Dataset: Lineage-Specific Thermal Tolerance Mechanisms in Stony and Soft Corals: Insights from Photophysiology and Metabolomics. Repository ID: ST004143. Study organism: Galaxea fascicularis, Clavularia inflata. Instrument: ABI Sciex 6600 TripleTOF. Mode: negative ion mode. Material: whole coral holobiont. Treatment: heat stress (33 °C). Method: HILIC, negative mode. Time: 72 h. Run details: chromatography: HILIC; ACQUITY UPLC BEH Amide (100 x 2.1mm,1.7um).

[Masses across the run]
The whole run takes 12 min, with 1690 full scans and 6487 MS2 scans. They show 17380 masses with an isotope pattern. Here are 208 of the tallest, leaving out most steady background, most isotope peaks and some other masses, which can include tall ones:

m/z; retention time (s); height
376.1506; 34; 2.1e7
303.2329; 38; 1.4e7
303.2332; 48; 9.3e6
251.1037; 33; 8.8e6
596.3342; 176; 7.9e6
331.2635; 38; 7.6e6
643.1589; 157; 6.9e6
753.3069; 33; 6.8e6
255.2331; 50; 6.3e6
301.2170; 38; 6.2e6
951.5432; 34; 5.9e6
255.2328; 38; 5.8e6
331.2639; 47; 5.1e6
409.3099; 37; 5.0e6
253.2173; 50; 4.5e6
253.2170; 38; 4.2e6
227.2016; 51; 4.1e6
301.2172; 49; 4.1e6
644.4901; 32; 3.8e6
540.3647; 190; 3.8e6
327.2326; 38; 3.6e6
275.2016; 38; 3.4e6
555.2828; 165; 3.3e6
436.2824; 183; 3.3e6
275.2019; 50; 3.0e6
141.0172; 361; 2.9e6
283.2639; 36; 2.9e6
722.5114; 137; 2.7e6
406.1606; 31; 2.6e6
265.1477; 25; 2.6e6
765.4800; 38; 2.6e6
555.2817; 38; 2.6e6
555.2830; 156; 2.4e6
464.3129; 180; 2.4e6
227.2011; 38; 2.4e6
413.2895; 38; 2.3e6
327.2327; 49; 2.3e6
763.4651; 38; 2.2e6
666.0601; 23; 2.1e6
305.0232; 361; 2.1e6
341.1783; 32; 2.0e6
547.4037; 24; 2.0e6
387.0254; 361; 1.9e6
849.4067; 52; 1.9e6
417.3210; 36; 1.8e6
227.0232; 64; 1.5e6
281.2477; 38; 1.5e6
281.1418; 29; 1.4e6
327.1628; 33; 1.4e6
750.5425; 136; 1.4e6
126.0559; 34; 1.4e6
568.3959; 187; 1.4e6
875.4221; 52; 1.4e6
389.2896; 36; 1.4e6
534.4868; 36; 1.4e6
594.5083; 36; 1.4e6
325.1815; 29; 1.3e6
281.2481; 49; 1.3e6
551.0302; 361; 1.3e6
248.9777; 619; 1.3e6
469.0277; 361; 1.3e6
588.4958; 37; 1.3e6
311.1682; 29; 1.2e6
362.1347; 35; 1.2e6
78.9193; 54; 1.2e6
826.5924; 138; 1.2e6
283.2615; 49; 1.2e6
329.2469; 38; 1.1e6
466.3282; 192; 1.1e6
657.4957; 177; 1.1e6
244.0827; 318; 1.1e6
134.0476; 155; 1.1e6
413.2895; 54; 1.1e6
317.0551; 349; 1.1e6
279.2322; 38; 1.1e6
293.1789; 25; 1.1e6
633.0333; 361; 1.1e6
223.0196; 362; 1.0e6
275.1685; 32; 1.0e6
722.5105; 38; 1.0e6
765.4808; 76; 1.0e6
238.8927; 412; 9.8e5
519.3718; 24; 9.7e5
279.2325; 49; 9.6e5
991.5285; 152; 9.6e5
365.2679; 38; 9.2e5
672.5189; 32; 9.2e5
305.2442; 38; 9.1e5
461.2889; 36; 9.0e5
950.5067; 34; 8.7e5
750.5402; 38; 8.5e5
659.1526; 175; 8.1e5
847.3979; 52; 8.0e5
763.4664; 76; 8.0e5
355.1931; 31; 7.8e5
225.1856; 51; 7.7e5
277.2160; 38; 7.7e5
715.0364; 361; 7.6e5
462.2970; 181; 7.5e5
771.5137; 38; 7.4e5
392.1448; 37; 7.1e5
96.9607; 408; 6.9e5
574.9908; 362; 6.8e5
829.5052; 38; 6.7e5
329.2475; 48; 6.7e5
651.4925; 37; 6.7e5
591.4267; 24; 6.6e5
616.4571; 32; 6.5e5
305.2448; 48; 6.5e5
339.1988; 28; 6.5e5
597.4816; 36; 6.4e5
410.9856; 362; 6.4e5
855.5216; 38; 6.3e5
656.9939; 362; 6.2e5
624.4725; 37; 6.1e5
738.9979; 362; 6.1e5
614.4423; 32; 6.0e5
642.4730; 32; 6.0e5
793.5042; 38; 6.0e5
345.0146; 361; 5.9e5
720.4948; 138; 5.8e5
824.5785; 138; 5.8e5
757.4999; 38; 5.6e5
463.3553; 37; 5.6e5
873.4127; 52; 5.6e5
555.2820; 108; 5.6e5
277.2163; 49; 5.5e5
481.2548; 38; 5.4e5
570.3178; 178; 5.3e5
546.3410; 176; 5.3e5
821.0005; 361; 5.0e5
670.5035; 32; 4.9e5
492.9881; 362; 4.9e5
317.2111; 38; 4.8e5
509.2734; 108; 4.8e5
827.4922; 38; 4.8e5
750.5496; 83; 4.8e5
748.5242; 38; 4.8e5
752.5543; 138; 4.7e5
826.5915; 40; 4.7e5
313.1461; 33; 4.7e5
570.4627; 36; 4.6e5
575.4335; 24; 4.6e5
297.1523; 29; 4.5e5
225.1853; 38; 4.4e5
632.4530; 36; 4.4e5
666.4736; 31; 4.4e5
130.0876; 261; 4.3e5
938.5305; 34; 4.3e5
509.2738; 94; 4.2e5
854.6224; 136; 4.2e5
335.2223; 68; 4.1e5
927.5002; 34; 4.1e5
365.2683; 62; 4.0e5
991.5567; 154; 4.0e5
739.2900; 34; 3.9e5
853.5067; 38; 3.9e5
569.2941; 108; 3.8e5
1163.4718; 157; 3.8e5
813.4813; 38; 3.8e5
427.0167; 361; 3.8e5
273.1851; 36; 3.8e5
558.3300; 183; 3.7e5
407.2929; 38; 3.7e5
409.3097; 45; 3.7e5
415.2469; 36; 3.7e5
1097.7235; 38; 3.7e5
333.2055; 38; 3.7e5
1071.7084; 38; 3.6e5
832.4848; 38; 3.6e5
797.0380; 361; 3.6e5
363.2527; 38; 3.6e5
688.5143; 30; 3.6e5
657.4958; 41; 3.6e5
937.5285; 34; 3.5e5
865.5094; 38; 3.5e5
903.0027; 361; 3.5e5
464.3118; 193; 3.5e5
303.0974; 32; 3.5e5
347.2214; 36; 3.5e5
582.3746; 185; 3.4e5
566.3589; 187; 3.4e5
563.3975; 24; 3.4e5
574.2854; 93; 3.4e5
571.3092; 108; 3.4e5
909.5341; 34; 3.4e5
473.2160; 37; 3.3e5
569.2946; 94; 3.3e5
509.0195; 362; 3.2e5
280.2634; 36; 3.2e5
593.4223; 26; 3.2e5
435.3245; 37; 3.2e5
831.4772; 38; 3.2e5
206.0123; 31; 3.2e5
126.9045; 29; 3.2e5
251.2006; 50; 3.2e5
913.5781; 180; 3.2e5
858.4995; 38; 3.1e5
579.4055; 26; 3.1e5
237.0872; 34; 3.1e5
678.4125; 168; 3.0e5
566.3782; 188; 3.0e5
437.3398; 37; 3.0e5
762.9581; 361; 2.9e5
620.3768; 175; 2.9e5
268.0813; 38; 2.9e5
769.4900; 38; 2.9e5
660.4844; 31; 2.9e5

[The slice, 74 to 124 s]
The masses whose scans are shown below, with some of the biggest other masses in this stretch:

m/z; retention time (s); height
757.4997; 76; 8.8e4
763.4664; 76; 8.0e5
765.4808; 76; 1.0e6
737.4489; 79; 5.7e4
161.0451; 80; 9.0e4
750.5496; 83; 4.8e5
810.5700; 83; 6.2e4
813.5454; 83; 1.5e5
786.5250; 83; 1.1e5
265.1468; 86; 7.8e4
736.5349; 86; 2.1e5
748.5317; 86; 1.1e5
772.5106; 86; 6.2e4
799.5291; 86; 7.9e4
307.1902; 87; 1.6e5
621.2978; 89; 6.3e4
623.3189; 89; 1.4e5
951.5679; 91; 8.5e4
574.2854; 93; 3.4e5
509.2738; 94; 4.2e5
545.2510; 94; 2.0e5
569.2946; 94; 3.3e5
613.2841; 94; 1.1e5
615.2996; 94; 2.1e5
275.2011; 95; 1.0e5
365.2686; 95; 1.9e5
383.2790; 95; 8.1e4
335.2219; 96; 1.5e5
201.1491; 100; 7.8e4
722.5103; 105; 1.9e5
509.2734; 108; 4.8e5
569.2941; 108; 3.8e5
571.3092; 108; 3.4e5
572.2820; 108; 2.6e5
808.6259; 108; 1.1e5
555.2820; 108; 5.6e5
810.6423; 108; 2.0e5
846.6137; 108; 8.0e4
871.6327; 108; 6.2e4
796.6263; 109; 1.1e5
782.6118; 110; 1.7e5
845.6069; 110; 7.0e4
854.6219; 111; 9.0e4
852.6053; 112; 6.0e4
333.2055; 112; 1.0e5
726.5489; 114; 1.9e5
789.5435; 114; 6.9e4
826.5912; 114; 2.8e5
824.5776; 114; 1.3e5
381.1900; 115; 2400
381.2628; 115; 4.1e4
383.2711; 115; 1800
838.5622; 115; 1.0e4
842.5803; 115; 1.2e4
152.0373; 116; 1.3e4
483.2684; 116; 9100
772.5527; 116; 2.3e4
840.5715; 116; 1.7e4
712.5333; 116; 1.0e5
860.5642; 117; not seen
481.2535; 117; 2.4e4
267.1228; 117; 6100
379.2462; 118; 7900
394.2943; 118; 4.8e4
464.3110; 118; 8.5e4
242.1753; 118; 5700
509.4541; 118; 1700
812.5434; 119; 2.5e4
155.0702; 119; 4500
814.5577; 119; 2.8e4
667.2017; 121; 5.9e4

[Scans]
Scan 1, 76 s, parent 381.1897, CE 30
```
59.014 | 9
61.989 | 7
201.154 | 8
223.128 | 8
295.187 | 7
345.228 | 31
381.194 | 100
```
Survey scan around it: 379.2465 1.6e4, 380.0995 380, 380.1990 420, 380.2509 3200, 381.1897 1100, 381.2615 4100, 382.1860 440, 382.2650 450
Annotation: Tentative composition C20H29O7-. This scan alone may not settle the call. The spectrum may be mixed.

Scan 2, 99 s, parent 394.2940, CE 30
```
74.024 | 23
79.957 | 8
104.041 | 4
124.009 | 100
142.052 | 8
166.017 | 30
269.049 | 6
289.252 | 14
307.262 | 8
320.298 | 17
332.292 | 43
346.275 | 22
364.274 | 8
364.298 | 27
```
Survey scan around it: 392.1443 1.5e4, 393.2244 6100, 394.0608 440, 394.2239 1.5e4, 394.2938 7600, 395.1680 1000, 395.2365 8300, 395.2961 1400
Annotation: Tentative composition C23H40NO4-. This scan alone may not settle the call. The spectrum may be mixed.

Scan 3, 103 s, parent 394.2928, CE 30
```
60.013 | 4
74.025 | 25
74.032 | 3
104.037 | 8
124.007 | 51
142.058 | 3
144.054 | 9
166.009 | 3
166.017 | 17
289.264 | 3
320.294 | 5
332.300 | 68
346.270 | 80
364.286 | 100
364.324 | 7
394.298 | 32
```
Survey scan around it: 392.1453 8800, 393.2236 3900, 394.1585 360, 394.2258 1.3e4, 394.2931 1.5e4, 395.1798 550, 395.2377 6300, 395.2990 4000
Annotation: Tentative composition C23H40NO4-. This scan alone may not settle the call.

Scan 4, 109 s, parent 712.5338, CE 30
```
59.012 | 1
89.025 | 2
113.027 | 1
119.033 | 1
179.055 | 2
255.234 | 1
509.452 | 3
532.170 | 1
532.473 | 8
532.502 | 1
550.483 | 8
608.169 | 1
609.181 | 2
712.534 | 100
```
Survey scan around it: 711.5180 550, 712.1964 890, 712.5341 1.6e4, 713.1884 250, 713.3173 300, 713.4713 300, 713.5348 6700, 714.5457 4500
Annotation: Composition C40H74NO9-; not identified further. Confidence 1.00. Class: Sphingolipids.
Peaks: 59.012: C2H3O2-; 89.025: C3H5O3-; 179.055: C6H11O6-; 255.234: C16H31O2-; 509.452: C32H61O4-; 532.473: C34H62NO3- (loss of C6H12O6); 550.483: C34H64NO4- (loss of C6H10O5); 712.534: C40H74NO9- precursor

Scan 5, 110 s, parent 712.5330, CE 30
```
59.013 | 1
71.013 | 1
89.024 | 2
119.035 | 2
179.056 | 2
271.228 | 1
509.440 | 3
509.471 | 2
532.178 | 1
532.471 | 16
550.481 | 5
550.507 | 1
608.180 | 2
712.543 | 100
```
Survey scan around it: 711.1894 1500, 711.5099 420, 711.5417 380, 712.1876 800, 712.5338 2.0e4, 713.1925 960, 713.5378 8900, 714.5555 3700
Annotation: Likely formula C40H75NO9 ([M-H]-, ion C40H74NO9-). Confidence 0.95. Class: Sphingolipids.
Peaks: 59.013: C2H3O2-; 89.024: C3H5O3-; 119.035: C4H7O4-; 179.056: C6H11O6-; 271.228: C16H31O3-; 532.471: C34H62NO3- (loss of C6H12O6); 550.481: C34H64NO4- (loss of C6H10O5); 712.543: C40H74NO9- precursor

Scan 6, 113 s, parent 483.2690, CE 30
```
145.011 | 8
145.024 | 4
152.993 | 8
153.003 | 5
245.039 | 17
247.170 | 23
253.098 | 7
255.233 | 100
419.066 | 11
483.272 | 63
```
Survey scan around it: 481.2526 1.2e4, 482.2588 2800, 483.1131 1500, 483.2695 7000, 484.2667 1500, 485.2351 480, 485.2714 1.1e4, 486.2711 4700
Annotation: Probably LPG 16:0, C22H45O9P, as [M-H]-. Confidence 0.75.
Peaks: 247.170: C16H23O2-; 253.098: C13H18O3P-; 255.233: C16H31O2-; 483.272: C22H44O9P- precursor

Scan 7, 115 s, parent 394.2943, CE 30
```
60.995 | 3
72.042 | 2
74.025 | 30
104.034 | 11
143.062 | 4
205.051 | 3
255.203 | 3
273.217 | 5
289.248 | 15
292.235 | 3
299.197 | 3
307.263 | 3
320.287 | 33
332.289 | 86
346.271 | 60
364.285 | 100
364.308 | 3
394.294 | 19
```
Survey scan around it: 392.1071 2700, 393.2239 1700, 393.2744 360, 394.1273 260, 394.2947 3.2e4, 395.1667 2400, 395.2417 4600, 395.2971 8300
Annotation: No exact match. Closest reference: FA 18:1 amide of serine ([M-H]- 368.2806), shifted by +26.0157 (+C2H2). (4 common, 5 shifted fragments) Ion C23H40NO4-, neutral C23H41NO4. Most simply C2H2 more (two carbons and a double bond), position undetermined. Treat the relationship as a lead only.
Peaks: 60.995: CHO3-; 74.025: C2H4NO2-; 104.034: C3H6NO3-; 307.263: C20H35O2- (loss of C3H5NO2); 346.271: C22H36NO2- (loss of CH4O2); 364.285: C22H38NO3- (loss of CH2O); 394.294: C23H40NO4- precursor

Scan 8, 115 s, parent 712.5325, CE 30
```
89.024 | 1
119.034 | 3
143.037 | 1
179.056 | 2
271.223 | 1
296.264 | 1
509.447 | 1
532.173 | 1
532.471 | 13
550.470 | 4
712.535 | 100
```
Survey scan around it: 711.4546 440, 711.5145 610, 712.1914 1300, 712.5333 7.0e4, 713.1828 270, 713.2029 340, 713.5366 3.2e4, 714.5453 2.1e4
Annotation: Composition C40H74NO9-; not identified further. Confidence 1.00. Class: Sphingolipids.
Peaks: 89.024: C3H5O3-; 119.034: C4H7O4-; 179.056: C6H11O6-; 532.471: C34H62NO3- (loss of C6H12O6); 550.470: C30H64NO7- (loss of C10H10O2); 712.535: C40H74NO9- precursor

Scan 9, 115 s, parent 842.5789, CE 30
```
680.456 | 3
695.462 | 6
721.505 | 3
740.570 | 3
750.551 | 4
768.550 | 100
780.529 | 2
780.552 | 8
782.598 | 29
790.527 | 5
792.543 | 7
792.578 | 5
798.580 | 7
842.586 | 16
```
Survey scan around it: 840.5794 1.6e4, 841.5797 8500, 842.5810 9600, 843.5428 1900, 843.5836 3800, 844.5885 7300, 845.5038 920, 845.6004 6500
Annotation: Probably PC 36:4, C44H80NO8P, as [M+CH3COO]-. The selected precursor is its M+2 isotope peak. Confidence 0.74.

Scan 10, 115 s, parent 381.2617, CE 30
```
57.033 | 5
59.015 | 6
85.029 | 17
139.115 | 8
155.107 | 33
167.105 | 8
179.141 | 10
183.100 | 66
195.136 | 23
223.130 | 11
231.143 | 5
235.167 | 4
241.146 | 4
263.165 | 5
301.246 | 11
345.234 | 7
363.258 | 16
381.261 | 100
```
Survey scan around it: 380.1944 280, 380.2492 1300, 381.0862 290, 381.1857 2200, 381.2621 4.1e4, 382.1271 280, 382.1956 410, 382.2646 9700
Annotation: Composition C22H37O5-; not identified further. This scan alone may not settle the call.

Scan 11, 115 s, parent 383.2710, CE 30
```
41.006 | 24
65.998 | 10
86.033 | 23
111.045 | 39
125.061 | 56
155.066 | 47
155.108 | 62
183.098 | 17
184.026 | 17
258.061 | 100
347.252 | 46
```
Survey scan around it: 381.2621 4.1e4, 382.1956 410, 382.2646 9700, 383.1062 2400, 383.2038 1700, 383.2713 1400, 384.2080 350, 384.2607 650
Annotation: Tentative composition C22H37O5-. The selected precursor is its M+2 isotope peak. The spectrum may be mixed.

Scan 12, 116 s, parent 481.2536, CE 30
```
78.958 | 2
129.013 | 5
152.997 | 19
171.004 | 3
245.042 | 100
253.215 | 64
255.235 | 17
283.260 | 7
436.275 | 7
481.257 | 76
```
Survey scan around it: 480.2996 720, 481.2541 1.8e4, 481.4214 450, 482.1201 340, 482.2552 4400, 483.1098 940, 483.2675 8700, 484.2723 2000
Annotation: Level 3: LPG 16:1 | C22H43O9P | [M-H]-.
Peaks: 152.997: C3H6O5P-; 253.215: C16H29O2-; 255.235: C16H31O2-; 481.257: C22H42O9P- precursor

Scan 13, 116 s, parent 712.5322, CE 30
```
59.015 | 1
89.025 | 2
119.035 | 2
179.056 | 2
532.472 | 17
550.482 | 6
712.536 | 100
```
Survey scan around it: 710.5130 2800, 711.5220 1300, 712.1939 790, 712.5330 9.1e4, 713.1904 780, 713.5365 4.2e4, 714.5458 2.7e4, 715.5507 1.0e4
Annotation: Composition C40H74NO9-; not identified further. Confidence 1.00. Class: Sphingolipids.
Peaks: 89.025: C3H5O3-; 119.035: C4H7O4-; 179.056: C6H11O6-; 532.472: C34H62NO3- (loss of C6H12O6); 550.482: C34H64NO4- (loss of C6H10O5); 712.536: C40H74NO9- precursor

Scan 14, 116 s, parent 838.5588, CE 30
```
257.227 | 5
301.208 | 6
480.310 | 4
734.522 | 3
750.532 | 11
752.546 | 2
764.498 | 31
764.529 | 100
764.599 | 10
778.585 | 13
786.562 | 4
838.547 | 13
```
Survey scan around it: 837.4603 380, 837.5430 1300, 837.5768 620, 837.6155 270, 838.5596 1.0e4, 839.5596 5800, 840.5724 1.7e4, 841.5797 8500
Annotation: Tentative composition C46H81NO10P-. This scan alone may not settle the call.

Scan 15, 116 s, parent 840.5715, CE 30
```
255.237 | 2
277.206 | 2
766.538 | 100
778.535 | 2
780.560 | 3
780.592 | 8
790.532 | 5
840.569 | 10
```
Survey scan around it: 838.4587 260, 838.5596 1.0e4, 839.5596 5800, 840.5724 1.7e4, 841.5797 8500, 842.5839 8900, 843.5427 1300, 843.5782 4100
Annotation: Probably PC 36:4, C44H80NO8P, as [M+CH3COO]-. Confidence 0.87.
Peaks: 790.532: C45H77NO8P-; 840.569: C46H83NO10P- precursor

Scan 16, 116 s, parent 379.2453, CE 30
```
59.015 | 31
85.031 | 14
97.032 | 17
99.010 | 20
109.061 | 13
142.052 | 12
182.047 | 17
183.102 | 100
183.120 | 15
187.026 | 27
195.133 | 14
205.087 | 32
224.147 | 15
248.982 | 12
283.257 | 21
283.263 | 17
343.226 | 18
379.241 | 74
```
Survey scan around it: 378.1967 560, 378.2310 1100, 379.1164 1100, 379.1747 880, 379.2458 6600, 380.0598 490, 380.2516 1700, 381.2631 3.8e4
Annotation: Losses from the precursor: 2 H2O to 343.226. By mass alone: 99.010 C4H3O3-, 85.031 C4H5O2-, 59.015 C2H3O2-.

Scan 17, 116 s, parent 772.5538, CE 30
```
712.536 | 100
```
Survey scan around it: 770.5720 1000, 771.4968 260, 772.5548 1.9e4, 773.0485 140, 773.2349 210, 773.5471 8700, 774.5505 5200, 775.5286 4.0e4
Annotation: Comes out with scan 5, and the two masses fit one molecule, C40H75NO9, as [M-H]- there and [M+CH3COO]- here. So this ion is probably C42H78NO11-.
Peaks: 712.536: C40H74NO9- (loss of C2H4O2)

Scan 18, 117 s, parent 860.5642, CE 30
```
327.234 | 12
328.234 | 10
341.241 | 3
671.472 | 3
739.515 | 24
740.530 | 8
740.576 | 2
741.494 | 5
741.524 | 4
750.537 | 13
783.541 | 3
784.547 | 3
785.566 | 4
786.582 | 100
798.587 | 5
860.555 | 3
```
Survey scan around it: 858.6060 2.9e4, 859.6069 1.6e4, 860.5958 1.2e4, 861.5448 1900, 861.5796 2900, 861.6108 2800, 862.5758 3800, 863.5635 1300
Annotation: Tentative composition C45H83NO12P-. Another ion of the same compound would help confirm this.

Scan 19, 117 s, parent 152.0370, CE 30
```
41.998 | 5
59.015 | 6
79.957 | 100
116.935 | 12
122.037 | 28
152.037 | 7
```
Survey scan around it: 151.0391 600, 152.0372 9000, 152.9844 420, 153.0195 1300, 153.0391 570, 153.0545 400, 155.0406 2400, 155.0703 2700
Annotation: Formula candidates: C4H10NO3S-, score 0.44. By mass alone: 59.015 C2H3O2-.

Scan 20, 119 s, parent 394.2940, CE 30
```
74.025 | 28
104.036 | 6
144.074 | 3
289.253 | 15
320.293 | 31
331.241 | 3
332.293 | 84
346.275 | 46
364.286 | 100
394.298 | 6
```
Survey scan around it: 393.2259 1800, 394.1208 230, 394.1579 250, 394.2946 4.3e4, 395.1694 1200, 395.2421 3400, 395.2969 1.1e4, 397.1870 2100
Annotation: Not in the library, but it fragments like FA 18:1 amide of serine offset by +26.0157 = +C2H2. 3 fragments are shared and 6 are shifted. So [M-H]- of C23H41NO4. Reads as C2H2 more (two carbons and a double bond).
Peaks: 74.025: C2H4NO2-; 104.036: C3H6NO3-; 289.253: C20H33O- (loss of C3H7NO3); 320.293: C21H38NO- (loss of C2H2O3); 332.293: C22H38NO- (loss of CH2O3); 346.275: C22H36NO2- (loss of CH4O2); 364.286: C22H38NO3- (loss of CH2O); 394.298: C23H40NO4- precursor

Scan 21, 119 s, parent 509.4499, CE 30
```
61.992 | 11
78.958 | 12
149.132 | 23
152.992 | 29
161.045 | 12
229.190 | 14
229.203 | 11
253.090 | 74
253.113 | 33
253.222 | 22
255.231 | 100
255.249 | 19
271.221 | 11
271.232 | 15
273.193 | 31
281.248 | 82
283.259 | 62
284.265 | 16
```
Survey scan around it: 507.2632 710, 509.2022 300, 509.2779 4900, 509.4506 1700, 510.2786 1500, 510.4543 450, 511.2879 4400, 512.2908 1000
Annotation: Tentative composition C32H61O4-. This scan alone may not settle the call. Some main peaks are unassigned, so the spectrum may be mixed. The spectrum may be mixed.

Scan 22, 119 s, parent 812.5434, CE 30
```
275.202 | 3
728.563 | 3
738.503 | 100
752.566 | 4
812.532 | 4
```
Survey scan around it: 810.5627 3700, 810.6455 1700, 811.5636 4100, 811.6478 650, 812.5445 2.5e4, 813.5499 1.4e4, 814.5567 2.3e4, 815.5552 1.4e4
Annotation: Probably PC 34:4, C42H76NO8P, as [M+CH3COO]-. Confidence 0.87.
Peaks: 738.503: C41H73NO8P- (loss of C3H6O2)

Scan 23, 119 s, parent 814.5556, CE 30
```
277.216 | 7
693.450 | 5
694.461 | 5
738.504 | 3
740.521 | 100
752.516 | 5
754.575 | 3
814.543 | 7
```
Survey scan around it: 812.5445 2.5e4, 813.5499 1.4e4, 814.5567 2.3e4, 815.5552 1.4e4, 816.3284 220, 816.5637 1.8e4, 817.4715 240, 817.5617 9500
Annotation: Likely formula C42H78NO8P ([M+CH3COO]-, ion C44H81NO10P-). Confidence 0.75. Class: Glycerophospholipids.
Peaks: 277.216: C18H29O2-; 694.461: C35H69NO10P- (loss of C9H12); 740.521: C41H75NO8P- (loss of C3H6O2); 752.516: C42H75NO8P- (loss of C2H6O2)

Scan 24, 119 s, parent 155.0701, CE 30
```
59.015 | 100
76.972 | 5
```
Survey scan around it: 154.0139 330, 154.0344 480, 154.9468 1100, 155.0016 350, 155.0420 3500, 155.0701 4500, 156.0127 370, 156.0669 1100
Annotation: Composition C8H11O3-; not identified further. This scan alone may not settle the call. Confidence 0.96. The spectrum may be mixed.
Possible structures for C8H12O3 [M-H]- (probability): 2-(1-hydroxycyclohex-2-en-1-yl)acetic acid, O=C(O)CC1(O)C=CCCC1 (7%); other (93%)
Peaks: 59.015: C2H3O2- (loss of C6H8O)

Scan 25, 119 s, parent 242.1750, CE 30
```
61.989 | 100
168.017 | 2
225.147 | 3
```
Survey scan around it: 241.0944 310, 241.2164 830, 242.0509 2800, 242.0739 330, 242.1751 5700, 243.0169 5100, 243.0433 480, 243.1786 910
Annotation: Composition C13H24NO3-; not identified further. This scan alone may not settle the call. Confidence 0.96.

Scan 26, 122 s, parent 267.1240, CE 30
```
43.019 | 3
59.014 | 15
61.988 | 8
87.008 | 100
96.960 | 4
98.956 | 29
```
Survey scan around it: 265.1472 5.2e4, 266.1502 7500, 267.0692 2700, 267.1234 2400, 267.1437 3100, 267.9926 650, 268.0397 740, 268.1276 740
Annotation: Tentative composition C14H19O5-. This spectrum alone may not be enough to confirm it. Confidence 0.58. The spectrum may be mixed.
Peaks: 59.014: C2H3O2-; 87.008: C3H3O3- (loss of C11H16O2)

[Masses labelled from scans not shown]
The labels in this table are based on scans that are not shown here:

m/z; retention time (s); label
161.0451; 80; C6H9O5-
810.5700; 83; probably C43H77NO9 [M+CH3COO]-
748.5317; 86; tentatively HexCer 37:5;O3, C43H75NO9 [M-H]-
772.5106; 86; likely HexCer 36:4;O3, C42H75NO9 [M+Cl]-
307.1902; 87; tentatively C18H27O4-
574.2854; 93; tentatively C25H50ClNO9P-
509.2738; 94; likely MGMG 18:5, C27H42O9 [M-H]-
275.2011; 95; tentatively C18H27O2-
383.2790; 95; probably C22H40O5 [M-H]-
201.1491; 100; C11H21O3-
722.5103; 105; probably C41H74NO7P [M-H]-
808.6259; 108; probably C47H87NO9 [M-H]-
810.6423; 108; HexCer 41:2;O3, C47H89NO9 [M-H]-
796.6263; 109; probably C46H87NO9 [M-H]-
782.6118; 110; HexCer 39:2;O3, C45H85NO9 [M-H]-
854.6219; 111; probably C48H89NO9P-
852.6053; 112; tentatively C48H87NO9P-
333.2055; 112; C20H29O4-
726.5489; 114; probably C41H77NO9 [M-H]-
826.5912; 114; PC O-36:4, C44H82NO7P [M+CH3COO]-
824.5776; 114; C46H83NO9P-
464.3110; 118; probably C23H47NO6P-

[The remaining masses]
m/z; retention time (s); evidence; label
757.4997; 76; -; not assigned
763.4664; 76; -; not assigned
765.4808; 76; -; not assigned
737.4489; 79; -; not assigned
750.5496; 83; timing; probably [M-H]- of the molecule that gives 810.5700 (C43H77NO9)
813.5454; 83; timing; probably [M+NO3]- of the molecule that gives 810.5700 (C43H77NO9)
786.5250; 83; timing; probably [M+Cl]- of the molecule that gives 810.5700 (C43H77NO9)
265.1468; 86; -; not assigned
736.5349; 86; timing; probably [M-H]- of the molecule that gives 772.5106 (likely HexCer 36:4;O3)
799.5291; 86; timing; probably [M+NO3]- of the molecule that gives 772.5106 (likely HexCer 36:4;O3)
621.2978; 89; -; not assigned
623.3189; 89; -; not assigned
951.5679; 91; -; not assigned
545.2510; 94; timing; probably [M+Cl]- of the molecule that gives 509.2738 (likely MGMG 18:5)
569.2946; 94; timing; probably [M+CH3COO]- of the molecule that gives 509.2738 (likely MGMG 18:5)
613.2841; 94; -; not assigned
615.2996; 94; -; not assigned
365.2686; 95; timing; probably [M-H-H2O]- of the molecule that gives 383.2790 (C22H40O5)
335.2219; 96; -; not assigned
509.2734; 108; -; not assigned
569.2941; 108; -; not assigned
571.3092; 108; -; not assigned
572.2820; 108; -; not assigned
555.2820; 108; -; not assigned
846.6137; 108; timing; probably [M+Cl]- of the molecule that gives 810.6423 (HexCer 41:2;O3)
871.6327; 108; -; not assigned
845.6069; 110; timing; probably [M+NO3]- of the molecule that gives 782.6118 (HexCer 39:2;O3)
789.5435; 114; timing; probably [M+NO3]- of the molecule that gives 726.5489 (C41H77NO9)
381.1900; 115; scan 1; tentatively C20H29O7- (the spectrum may be mixed)
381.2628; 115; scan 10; probably C22H37O5-
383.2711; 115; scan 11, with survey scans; probably an isotope peak of 381.2628
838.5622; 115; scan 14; tentatively C46H81NO10P-
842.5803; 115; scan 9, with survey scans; probably an isotope peak of 840.5827
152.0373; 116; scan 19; not assigned
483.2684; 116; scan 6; likely LPG 16:0, C22H45O9P [M-H]-
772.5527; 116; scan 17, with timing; probably [M+CH3COO]- of the molecule that gives 712.5333 (C40H75NO9)
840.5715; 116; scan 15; likely PC 36:4, C44H80NO8P [M+CH3COO]-
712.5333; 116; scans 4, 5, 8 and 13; probably C40H75NO9 [M-H]-
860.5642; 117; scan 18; tentatively C45H83NO12P- (not in the survey scan, so doubtful)
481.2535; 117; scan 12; LPG 16:1, C22H43O9P [M-H]-
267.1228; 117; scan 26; tentatively C14H19O5- (the spectrum may be mixed)
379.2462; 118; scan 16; not assigned
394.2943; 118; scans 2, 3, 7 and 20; probably C23H41NO4 [M-H]-
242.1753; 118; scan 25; probably C13H24NO3-
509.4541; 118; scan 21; tentatively C32H61O4- (the spectrum may be mixed)
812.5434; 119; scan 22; likely PC 34:4, C42H76NO8P [M+CH3COO]-
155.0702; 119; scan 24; probably C8H11O3- (the spectrum may be mixed)
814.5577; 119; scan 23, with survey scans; probably an isotope peak of 812.5544, and not the ion that its scan alone suggests
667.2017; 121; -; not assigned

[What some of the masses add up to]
- At 83 s, 4 masses probably come from one molecule, C43H77NO9: 810.5700 [M+CH3COO]-, 750.5496 [M-H]-, 786.5250 [M+Cl]- and 813.5454 [M+NO3]-.
- At 86 s, 3 masses probably come from one molecule, likely HexCer 36:4;O3 (C42H75NO9): 772.5106 [M+Cl]-, 736.5349 [M-H]- and 799.5291 [M+NO3]-.
- At 94 s, 3 masses probably come from one molecule, likely MGMG 18:5 (C27H42O9): 509.2738 [M-H]-, 569.2946 [M+CH3COO]- and 545.2510 [M+Cl]-.
- At 95 s, 2 masses probably come from one molecule, C22H40O5: 383.2790 [M-H]- and 365.2686 [M-H-H2O]-.
- At 108 s, 2 masses probably come from one molecule, HexCer 41:2;O3 (C47H89NO9): 810.6423 [M-H]- and 846.6137 [M+Cl]-.
- At 110 s, 2 masses probably come from one molecule, HexCer 39:2;O3 (C45H85NO9): 782.6118 [M-H]- and 845.6069 [M+NO3]-.
- At 114 s, 2 masses probably come from one molecule, C41H77NO9: 726.5489 [M-H]- and 789.5435 [M+NO3]-.
- At 116 s, 2 masses probably come from one molecule, C40H75NO9: 712.5333 [M-H]- and 772.5527 [M+CH3COO]-.